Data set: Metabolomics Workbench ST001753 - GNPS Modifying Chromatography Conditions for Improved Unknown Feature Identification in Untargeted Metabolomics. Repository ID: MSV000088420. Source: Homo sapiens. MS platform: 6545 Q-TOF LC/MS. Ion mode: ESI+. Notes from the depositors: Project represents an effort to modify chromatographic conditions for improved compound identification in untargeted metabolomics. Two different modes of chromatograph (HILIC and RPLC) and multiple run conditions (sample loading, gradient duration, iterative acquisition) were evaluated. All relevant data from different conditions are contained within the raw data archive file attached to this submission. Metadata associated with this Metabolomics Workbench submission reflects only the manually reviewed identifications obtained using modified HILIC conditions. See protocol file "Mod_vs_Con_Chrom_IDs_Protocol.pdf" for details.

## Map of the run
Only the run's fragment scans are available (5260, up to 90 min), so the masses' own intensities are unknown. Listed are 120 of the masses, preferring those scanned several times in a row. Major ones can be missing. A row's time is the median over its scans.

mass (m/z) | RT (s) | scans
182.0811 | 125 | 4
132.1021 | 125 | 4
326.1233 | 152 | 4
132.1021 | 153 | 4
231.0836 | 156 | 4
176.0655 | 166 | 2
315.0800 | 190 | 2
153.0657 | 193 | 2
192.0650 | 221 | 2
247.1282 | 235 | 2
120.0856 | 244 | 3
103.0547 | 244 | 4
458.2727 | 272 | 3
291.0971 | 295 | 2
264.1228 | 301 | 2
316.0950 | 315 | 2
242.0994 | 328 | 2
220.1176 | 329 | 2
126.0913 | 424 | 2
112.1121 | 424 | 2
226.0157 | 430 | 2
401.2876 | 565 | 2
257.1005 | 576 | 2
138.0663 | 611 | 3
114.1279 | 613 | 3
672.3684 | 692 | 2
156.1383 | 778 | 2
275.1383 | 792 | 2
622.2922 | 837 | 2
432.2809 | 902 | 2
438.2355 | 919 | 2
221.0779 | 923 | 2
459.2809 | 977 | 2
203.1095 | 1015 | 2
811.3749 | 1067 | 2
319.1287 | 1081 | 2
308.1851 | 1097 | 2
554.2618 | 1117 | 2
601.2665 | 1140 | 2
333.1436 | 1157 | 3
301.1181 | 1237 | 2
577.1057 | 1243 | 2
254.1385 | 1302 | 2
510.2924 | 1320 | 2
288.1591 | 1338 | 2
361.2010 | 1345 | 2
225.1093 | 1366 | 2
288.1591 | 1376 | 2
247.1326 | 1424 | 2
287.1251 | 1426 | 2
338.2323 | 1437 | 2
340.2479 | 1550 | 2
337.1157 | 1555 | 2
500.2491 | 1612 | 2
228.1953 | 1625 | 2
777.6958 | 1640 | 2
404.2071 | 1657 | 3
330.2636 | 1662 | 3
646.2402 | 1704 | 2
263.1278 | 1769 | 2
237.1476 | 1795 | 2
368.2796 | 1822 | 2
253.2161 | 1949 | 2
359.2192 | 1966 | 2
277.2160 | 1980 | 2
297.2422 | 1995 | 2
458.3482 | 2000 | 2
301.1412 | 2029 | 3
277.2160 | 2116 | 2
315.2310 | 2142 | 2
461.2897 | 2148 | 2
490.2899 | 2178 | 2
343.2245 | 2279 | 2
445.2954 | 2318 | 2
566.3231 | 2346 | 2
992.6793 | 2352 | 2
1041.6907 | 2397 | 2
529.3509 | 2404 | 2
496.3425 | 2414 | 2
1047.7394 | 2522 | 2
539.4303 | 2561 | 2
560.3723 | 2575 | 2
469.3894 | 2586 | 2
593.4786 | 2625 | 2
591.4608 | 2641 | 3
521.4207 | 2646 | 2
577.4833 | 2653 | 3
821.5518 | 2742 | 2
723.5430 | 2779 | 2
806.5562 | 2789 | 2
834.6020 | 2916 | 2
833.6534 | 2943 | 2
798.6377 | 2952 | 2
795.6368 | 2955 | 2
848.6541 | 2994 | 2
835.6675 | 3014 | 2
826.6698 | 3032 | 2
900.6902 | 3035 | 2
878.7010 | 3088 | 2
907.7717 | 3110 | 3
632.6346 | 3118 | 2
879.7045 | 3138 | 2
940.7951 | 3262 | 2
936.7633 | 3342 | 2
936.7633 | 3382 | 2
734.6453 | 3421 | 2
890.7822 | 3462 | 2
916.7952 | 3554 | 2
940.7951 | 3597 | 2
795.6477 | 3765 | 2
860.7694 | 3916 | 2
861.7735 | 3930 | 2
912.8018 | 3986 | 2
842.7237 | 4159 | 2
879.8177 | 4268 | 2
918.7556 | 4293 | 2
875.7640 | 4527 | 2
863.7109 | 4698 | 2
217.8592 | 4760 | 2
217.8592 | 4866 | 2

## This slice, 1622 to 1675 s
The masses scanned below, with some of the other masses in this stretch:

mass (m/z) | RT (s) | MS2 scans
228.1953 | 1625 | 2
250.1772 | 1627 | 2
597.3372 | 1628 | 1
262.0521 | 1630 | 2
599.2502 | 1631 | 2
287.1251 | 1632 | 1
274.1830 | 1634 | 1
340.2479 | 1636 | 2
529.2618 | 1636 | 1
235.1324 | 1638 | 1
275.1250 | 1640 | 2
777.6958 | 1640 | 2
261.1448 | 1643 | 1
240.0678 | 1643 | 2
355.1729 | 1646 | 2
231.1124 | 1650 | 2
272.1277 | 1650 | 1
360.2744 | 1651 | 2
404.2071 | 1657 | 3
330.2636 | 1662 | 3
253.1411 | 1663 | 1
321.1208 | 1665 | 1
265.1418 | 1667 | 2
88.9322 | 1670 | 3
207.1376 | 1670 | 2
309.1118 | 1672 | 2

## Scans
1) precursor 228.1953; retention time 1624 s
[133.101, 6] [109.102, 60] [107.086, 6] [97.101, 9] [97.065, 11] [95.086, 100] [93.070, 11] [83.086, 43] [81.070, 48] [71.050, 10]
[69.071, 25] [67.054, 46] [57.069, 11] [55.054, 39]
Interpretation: The ion is C13H26NO2+.
Peak assignments: 55.054 C4H7+ | 57.069 C4H9+ | 67.054 C5H7+ | 69.071 C5H9+ | 71.050 C4H7O+ | 81.070 C6H9+ | 83.086 C6H11+ | 93.070 C7H9+ | 95.086 C7H11+ | 97.065 C6H9O+ | 97.101 C7H13+ | 107.086 C8H11+ | 109.102 C8H13+ | 133.101 C10H13+

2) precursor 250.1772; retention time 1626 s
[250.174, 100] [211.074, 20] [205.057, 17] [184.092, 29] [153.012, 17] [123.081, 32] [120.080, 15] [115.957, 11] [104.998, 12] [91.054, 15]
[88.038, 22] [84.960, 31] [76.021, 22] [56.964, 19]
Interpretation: Formula: undetermined. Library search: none.

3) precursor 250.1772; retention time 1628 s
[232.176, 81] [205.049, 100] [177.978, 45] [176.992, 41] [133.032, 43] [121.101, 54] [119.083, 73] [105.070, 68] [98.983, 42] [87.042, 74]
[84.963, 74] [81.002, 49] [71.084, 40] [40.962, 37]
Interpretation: Formula: undetermined. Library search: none.

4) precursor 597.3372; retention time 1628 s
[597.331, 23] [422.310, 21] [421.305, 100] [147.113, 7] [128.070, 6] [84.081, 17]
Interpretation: Losses from the precursor: C6H8O6 to 421.305. Small ions: 84.081 C5H10N+. Possible markers: 84.081 (lysine or pipecolate immonium). Formula: undetermined. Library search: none.

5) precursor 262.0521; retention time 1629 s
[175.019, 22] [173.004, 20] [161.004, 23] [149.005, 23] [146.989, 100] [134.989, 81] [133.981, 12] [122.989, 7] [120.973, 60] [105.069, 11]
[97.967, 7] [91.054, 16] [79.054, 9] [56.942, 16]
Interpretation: Likely iron adduct ion: FeC12H16NO2+.

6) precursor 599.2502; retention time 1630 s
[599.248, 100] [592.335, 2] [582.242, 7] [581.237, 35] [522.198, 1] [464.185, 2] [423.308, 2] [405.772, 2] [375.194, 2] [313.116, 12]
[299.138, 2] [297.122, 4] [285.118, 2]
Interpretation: Likely formula C33H34N4O7 ([M+H]+, ion C33H35N4O7+). Likely class: Tetrapyrroles and derivatives.
Peak assignments: 285.118 C11H17N4O5+ | 297.122 C17H17N2O3+ | 299.138 C17H19N2O3+ | 313.116 C17H17N2O4+ | 375.194 C25H27O3+ | 464.185 C30H26NO4+ | 581.237 C33H33N4O6+ | 599.248 C33H35N4O7+ (precursor)

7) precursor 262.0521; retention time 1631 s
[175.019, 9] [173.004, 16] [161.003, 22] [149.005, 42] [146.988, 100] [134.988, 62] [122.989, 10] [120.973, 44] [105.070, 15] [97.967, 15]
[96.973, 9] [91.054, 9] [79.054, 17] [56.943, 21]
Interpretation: Likely iron adduct ion: FeC12H16NO2+.

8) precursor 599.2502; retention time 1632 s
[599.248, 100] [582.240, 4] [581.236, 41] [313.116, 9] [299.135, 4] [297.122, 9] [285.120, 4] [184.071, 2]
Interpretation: Likely formula C33H34N4O7 ([M+H]+, ion C33H35N4O7+). Likely class: Tetrapyrroles and derivatives.
Peak assignments: 184.071 C7H10N3O3+ | 285.120 C13H19NO6+• | 297.122 C17H17N2O3+ | 299.135 C12H19N4O5+ | 313.116 C17H17N2O4+ | 581.236 C33H33N4O6+ | 599.248 C33H35N4O7+ (precursor)

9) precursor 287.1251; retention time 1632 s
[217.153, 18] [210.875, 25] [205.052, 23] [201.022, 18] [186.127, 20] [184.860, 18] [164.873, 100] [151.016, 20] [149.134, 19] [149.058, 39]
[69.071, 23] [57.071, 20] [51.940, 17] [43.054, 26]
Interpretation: Ion formula probably C15H20NaO4+. Some main peaks are unassigned, so the spectrum may be mixed.

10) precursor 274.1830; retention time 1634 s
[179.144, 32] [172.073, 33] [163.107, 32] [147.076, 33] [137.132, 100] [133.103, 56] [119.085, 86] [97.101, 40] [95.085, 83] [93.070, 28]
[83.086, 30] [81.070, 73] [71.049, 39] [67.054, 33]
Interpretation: Ranked ion formulas (unconfirmed): C14H28NO2S+, score 0.77. If right, neutral C14H27NO2S, [M+H]+. Under C14H28NO2S+: assigned ions: 137.132 C10H17+, 119.085 C9H11+, 97.101 C7H13+, 95.085 C7H11+, 93.070 C7H9+, 83.086 C6H11+, 81.070 C6H9+, 71.049 C4H7O+, 67.054 C5H7+. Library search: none.

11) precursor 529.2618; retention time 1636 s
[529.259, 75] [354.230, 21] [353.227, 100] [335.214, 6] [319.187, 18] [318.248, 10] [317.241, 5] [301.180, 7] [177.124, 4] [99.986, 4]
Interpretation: Ion formula probably C24H42NaO11+.

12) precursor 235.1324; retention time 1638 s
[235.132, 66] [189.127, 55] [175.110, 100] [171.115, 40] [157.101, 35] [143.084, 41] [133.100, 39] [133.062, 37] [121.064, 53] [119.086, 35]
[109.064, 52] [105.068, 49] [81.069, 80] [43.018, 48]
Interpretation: Losses from the precursor: CH2O2 to 189.127, C2H4O2 to 175.110. Small ions: 157.101 C12H13+, 81.069 C6H9+, 43.018 C2H3O+. Formula: undetermined. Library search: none.

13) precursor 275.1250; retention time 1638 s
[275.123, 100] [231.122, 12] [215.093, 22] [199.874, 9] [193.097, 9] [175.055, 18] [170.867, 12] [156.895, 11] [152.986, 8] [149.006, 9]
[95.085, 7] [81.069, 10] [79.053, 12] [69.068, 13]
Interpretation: Small ions: 95.085 C7H11+. Formula: undetermined. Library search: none.

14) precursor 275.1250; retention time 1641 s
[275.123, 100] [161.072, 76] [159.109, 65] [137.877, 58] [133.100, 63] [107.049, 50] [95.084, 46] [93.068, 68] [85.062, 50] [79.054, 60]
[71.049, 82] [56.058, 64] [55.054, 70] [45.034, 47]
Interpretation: Small ions: 107.049 C7H7O+, 79.054 C6H7+, 55.054 C4H7+, 45.034 C2H5O+. Formula: undetermined. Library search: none.

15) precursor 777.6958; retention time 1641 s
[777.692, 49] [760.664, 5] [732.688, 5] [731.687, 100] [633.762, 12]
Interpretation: The ion is C47H94NaO6+. Likely class: Carboxylic acids and derivatives.
Peak assignments: 731.687 C46H92NaO4+ | 777.692 C47H94NaO6+ (precursor)

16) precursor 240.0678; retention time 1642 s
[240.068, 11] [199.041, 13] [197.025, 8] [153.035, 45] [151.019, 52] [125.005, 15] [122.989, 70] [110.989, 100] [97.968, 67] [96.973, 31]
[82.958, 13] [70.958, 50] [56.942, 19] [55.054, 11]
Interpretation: Likely iron adduct ion: FeC10H18NO2+.

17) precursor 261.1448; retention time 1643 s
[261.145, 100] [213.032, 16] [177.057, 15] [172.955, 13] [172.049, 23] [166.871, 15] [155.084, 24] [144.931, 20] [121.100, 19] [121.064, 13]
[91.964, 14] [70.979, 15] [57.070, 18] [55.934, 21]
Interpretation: Small ions: 121.100 C9H13+, 57.070 C4H9+. Formula: undetermined. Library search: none.

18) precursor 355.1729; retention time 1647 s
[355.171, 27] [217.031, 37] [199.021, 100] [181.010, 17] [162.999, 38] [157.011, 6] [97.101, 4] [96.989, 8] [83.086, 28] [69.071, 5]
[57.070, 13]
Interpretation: Likely formula C16H28O7 ([M+Na]+, ion C16H28NaO7+). Likely class: Organooxygen compounds.
Ranked candidates for C16H28O7 [M+Na]+: 0.42 CC1CCC(C(C)C)C(OC2OC(C(=O)O)C(O)C(O)C2O)C1 | 0.58 none of these
Peak assignments: 57.070 C4H9+ | 69.071 C5H9+ | 83.086 C6H11+ | 96.989 C2H2NaO3+ | 97.101 C7H13+ | 157.011 C4H6NaO5+ | 181.010 C6H6NaO5+ | 199.021 C6H8NaO6+ | 217.031 C6H10NaO7+ | 355.171 C16H28NaO7+ (precursor)

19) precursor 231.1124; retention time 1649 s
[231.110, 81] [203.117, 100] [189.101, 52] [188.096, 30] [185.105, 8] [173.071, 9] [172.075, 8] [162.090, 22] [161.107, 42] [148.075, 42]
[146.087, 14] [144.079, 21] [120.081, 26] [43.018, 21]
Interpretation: Losses from the precursor: CO to 203.117, C2H2O to 189.101. Ranked ion formulas (unconfirmed): C13H15N2O2+, score 0.87. Under C13H15N2O2+: assigned product ions: 203.117 C12H15N2O+, 189.101 C11H13N2O+, 173.071 C10H9N2O+, 172.075 C11H10NO+, 162.090 C10H12NO+, 161.107 C10H13N2+, 148.075 C9H10NO+, 120.081 C8H10N+, 43.018 C2H3O+. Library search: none.

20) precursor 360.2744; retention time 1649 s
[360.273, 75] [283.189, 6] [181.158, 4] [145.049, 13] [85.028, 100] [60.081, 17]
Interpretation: acylcarnitine; CAR 12:0;O; C19H37NO5; [M+H]+. The places of the oxygens and of any double bond are not determined.
Peak assignments: 60.081 C3H10N+ | 85.028 C4H5O2+ | 145.049 C6H9O4+ | 181.158 C12H21O+ | 283.189 C16H27O4+ | 360.273 C19H38NO5+ (precursor)

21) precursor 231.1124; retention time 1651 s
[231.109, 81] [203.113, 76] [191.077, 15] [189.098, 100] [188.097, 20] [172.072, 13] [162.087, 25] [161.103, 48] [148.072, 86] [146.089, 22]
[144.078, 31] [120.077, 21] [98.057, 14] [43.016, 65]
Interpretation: Formula: undetermined. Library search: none.

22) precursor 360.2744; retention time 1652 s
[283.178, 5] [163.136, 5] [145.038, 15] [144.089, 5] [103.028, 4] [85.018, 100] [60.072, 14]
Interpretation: The ion is C19H38NO5+. A better scan would help confirm this. Some main peaks are unassigned, so the spectrum may be mixed.

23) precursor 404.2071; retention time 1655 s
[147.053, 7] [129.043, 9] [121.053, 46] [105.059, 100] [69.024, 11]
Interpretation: The ion is C22H30NO6+. A better scan would help confirm this. Some main peaks are unassigned, so the spectrum may be mixed.

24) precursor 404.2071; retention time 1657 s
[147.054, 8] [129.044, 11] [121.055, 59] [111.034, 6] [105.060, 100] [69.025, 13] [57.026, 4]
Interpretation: The ion is C22H30NO6+. A better scan would help confirm this. Some main peaks are unassigned, so the spectrum may be mixed.

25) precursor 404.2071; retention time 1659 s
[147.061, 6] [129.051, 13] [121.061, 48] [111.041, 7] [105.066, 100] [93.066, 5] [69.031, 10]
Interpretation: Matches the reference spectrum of Prazobind. Formula C23H27N5O3, ion [M+H-H2O]+, structure COc1cc2nc(N3CCN(C(=O)C4=CC5C=CC4CC5)CC3)nc(N)c2cc1OC.
Peak assignments: 93.066 C2H9N2O2+ | 105.066 C3H9N2O2+

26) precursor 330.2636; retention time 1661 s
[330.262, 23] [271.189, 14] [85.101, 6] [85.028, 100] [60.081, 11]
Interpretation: Fragments are those of a acylcarnitine. Mass fits CAR 11:0, C18H35NO4, as [M+H]+. The spectrum gives chain length, not branching or attachment site.
Peak assignments: 60.081 C3H10N+ | 85.028 C4H5O2+ | 85.101 C6H13+ | 271.189 C15H27O4+ | 330.262 C18H36NO4+ (precursor)

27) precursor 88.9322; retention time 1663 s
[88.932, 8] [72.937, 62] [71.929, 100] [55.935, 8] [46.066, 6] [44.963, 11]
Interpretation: Reads as inorganic or metal-containing ion.

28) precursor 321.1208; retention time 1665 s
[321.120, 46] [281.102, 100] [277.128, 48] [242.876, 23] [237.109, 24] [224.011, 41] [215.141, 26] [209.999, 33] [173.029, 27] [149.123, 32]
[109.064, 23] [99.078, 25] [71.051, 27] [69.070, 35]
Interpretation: Small ions: 69.070 C5H9+. Formula: undetermined. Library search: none.

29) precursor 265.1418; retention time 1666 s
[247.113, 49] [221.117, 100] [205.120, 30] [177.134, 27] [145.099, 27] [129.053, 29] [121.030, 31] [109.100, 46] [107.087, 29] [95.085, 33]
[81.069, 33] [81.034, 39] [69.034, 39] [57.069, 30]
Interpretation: Losses from the precursor: C2H4O2 to 205.120. Small ions: 109.100 C8H13+, 95.085 C7H11+, 81.034 C5H5O+, 69.034 C4H5O+, 57.069 C4H9+. Formula: undetermined. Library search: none.

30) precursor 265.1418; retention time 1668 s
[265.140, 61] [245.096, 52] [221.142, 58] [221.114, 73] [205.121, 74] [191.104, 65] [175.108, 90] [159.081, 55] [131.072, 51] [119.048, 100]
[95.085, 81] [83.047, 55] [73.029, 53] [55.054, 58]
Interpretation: Losses from the precursor: C2H4O2 to 205.121. Small ions: 95.085 C7H11+, 55.054 C4H7+. Formula: undetermined. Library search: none.

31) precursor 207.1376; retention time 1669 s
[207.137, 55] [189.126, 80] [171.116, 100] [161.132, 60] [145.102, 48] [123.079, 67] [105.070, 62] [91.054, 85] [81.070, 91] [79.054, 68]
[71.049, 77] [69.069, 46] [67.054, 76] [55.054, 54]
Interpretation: The ion is C13H19O2+.
Peak assignments: 55.054 C4H7+ | 67.054 C5H7+ | 69.069 C5H9+ | 71.049 C4H7O+ | 79.054 C6H7+ | 81.070 C6H9+ | 91.054 C7H7+ | 105.070 C8H9+ | 161.132 C12H17+ | 171.116 C13H15+ | 207.137 C13H19O2+ (precursor)

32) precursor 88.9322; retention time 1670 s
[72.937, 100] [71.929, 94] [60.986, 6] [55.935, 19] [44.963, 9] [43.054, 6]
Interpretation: Reads as inorganic or metal-containing ion.

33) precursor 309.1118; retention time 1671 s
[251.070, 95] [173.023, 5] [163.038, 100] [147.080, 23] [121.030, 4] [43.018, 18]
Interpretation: Likely formula C19H16O4 ([M+H]+, ion C19H17O4+). Likely class: Coumarins and derivatives.
Peak assignments: 43.018 C2H3O+ | 147.080 C10H11O+ | 163.038 C9H7O3+ | 251.070 C16H11O3+

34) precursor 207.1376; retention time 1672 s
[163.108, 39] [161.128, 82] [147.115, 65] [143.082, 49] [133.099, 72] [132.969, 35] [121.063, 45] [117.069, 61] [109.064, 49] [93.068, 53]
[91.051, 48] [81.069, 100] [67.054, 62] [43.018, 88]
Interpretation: The ion is C13H19O2+.

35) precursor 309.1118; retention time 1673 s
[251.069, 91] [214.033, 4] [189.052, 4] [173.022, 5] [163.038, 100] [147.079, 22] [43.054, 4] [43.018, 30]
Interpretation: Small ions: 43.018 C2H3O+. Formula: undetermined. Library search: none.

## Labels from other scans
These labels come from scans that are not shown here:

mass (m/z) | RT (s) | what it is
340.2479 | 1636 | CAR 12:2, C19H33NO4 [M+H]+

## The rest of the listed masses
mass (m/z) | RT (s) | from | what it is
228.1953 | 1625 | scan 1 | C13H26NO2+
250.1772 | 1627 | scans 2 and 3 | unknown
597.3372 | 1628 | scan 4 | unknown
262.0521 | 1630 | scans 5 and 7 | probably an iron adduct ion
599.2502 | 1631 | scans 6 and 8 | probably C33H34N4O7 [M+H]+
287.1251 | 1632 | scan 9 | tentatively C15H20NaO4+ (the spectrum may be mixed)
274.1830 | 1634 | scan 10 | unknown
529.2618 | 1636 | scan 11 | tentatively C24H42NaO11+
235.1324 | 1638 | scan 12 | unknown
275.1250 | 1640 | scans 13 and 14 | unknown
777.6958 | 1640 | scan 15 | C47H94NaO6+
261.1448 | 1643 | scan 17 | unknown
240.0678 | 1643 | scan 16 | probably an iron adduct ion
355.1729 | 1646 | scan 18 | probably C16H28O7 [M+Na]+
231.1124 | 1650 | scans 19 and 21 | unknown
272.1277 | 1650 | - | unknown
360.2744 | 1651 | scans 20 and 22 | CAR 12:0;O, C19H37NO5 [M+H]+
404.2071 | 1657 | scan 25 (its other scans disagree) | putatively Prazobind, C23H27N5O3 [M+H-H2O]+
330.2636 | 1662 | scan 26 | CAR 11:0, C18H35NO4 [M+H]+
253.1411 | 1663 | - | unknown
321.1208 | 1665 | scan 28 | unknown
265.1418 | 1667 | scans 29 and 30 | unknown
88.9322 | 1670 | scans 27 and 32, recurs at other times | probably an inorganic or metal-containing ion (perhaps background, or a peak's tail)
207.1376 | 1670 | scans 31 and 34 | C13H19O2+
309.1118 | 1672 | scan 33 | probably C19H16O4 [M+H]+